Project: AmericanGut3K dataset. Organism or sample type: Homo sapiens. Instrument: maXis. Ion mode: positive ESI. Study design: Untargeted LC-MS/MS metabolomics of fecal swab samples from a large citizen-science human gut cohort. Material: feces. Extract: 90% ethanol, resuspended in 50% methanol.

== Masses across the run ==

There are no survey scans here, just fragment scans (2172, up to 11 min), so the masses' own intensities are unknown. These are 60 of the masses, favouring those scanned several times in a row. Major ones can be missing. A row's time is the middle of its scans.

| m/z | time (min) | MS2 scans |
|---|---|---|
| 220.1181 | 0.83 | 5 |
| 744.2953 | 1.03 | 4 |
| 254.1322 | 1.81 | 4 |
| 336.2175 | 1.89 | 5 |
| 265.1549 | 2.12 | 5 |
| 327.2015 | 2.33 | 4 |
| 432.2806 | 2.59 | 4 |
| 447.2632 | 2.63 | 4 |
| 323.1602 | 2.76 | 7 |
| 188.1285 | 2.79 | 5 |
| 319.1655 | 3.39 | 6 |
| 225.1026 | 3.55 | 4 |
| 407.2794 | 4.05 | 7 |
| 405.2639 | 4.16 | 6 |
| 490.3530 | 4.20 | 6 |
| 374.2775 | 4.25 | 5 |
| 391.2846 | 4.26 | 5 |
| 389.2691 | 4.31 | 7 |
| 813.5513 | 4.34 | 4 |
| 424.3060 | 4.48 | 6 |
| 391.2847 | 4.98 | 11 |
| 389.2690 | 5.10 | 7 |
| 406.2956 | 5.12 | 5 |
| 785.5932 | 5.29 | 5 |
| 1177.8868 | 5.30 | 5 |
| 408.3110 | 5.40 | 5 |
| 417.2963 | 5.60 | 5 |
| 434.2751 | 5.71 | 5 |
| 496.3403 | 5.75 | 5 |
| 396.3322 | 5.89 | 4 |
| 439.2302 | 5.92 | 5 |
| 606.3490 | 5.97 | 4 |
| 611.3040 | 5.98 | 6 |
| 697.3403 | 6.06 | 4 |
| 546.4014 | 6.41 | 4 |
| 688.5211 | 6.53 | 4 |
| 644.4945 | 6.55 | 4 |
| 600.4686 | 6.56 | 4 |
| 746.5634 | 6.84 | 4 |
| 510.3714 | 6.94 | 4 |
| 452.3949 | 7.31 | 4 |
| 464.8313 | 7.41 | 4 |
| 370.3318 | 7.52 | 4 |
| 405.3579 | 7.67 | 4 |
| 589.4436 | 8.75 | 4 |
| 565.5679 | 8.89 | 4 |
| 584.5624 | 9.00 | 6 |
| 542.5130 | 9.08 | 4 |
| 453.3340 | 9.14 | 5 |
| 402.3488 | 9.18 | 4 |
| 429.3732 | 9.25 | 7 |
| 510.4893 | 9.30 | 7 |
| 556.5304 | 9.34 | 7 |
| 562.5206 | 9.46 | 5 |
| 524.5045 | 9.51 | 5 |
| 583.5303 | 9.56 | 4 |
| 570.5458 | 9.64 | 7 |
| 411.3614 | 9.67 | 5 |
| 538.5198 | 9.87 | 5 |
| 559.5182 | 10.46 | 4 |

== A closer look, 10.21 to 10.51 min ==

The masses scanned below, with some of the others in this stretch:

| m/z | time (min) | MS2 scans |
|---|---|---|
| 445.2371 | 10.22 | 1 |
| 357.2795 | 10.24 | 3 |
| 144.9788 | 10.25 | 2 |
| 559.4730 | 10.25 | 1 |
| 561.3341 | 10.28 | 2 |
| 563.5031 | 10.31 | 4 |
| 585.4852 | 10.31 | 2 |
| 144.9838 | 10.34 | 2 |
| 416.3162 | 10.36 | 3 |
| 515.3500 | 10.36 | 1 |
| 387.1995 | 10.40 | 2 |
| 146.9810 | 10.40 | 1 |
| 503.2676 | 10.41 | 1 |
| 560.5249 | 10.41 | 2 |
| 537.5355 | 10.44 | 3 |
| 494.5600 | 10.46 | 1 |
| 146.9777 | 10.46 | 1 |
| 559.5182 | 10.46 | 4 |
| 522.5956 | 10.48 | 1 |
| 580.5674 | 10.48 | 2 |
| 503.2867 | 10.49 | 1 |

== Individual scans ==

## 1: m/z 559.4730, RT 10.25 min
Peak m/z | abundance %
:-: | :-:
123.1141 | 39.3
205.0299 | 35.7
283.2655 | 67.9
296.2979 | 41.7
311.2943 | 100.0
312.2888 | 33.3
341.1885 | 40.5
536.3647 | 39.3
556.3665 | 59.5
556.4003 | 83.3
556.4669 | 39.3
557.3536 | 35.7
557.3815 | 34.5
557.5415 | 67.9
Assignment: Best ion formula, uncertain: C36H63O4+. This ion alone may not settle the call.

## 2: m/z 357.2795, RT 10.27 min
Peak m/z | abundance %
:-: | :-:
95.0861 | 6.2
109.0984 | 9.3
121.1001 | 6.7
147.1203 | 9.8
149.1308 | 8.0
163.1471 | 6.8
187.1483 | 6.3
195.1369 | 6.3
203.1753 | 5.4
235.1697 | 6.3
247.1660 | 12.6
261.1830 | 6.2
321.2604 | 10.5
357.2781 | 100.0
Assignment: The ion is C24H37O2+.

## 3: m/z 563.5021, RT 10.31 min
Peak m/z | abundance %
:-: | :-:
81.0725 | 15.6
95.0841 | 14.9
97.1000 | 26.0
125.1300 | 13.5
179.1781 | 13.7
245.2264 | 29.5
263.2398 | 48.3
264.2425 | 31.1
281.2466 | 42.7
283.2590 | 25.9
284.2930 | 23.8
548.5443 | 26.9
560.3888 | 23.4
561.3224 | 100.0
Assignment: The ion is C36H67O4+. This scan alone may not settle the call. Much of the strong signal is not assigned to this ion.

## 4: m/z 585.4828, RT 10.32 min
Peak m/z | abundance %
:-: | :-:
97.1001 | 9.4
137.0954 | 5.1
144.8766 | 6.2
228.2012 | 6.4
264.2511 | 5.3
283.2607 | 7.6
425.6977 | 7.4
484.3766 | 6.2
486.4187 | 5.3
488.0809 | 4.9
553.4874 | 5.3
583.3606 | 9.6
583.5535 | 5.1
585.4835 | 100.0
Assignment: Best ion formula, uncertain: C36H66NaO4+. This ion alone may not settle the call.

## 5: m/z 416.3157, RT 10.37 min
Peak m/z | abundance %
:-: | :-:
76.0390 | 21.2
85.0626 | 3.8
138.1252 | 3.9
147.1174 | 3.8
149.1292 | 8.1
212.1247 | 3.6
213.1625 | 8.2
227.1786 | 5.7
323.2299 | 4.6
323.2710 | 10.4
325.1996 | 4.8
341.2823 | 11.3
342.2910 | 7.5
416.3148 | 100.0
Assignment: The ion is C26H42NO3+.

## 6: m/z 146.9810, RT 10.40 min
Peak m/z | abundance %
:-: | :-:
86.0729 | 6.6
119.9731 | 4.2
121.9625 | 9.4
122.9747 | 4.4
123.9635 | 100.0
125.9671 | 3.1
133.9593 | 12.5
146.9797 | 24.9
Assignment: Reads as inorganic or metal-containing ion.

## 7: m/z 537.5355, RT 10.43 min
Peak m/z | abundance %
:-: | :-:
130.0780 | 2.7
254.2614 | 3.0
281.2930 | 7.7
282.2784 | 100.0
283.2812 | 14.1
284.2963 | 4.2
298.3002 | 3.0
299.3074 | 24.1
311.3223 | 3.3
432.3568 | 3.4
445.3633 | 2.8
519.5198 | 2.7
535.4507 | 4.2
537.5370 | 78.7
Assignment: Tentatively N-[2-(hexadecanoylamino)ethyl]hexadecanamide, CCCCCCCCCCCCCCCC(=O)NCCNC(=O)CCCCCCCCCCCCCCC or a related isomer (C34H68N2O2, [M+H]+). Class: Fatty Acyls.
Fragment ions:
  m/z 282.2784 C18H36NO+
  m/z 537.5370 precursor

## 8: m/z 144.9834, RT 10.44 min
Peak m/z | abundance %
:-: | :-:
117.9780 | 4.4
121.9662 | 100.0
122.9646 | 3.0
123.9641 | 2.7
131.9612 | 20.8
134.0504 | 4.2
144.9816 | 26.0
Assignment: Reads as inorganic or metal-containing ion.

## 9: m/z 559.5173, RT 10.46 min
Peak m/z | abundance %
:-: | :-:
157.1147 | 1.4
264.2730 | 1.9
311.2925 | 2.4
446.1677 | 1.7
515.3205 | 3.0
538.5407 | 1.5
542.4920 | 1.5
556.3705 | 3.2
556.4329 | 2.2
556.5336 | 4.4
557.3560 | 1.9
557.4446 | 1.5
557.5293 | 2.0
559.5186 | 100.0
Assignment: Appears at about the same time as scan 7, and the two masses fit one molecule, C34H68N2O2, as [M+H]+ there and [M+Na]+ here. That would make the ion C34H68N2NaO2+.

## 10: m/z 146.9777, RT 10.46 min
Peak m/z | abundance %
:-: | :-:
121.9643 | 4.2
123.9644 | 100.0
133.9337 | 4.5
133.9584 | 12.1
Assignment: Reads as inorganic or metal-containing ion.

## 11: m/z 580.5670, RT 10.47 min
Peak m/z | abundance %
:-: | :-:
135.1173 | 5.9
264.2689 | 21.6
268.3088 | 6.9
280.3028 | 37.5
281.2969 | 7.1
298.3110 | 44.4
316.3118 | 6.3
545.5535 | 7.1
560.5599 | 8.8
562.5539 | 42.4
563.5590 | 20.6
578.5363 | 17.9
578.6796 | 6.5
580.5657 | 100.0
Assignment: Likely the lipid Cer 37:1;O2 (C37H73NO3, [M+H]+).

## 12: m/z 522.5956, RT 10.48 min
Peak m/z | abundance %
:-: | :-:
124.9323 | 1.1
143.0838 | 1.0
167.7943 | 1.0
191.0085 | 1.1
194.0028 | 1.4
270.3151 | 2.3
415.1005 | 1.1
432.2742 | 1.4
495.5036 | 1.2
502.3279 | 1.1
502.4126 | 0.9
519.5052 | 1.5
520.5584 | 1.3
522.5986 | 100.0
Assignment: Best ion formula, uncertain: C36H76N+. This scan alone may not settle the call.

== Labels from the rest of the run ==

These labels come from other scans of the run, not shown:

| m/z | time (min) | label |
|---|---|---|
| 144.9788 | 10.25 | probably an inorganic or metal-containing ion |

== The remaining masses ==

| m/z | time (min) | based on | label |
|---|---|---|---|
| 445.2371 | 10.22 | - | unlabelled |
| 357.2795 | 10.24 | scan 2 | probably C24H37O2+ |
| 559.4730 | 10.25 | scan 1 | tentatively C36H63O4+ |
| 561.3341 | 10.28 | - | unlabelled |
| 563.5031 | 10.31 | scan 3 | probably C36H67O4+ (the spectrum may be mixed) |
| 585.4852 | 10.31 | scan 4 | tentatively C36H66NaO4+ |
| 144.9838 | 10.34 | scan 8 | probably an inorganic or metal-containing ion |
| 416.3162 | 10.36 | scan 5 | probably C26H42NO3+ |
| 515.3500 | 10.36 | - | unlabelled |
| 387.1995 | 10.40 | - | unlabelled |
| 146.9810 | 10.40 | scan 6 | probably an inorganic or metal-containing ion |
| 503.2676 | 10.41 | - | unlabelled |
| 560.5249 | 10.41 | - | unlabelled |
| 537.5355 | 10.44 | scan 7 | tentatively N-[2-(hexadecanoylamino)ethyl]hexadecanamide or an isomer, C34H68N2O2 [M+H]+, usually a lab contaminant |
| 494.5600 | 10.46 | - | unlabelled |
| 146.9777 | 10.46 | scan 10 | probably an inorganic or metal-containing ion |
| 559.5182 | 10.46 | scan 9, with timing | probably [M+Na]+ of the molecule that gives 537.5355 (tentatively N-[2-(hexadecanoylamino)ethyl]hexadecanamide or an isomer), usually a lab contaminant |
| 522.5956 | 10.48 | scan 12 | tentatively C36H76N+ |
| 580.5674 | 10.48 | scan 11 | likely Cer 37:1;O2, C37H73NO3 [M+H]+ |
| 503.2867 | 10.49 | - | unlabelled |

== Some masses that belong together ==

- At 10.44 min, 2 masses probably come from one molecule, tentatively N-[2-(hexadecanoylamino)ethyl]hexadecanamide or an isomer (C34H68N2O2), usually a lab contaminant: 537.5355 [M+H]+ and 559.5182 [M+Na]+.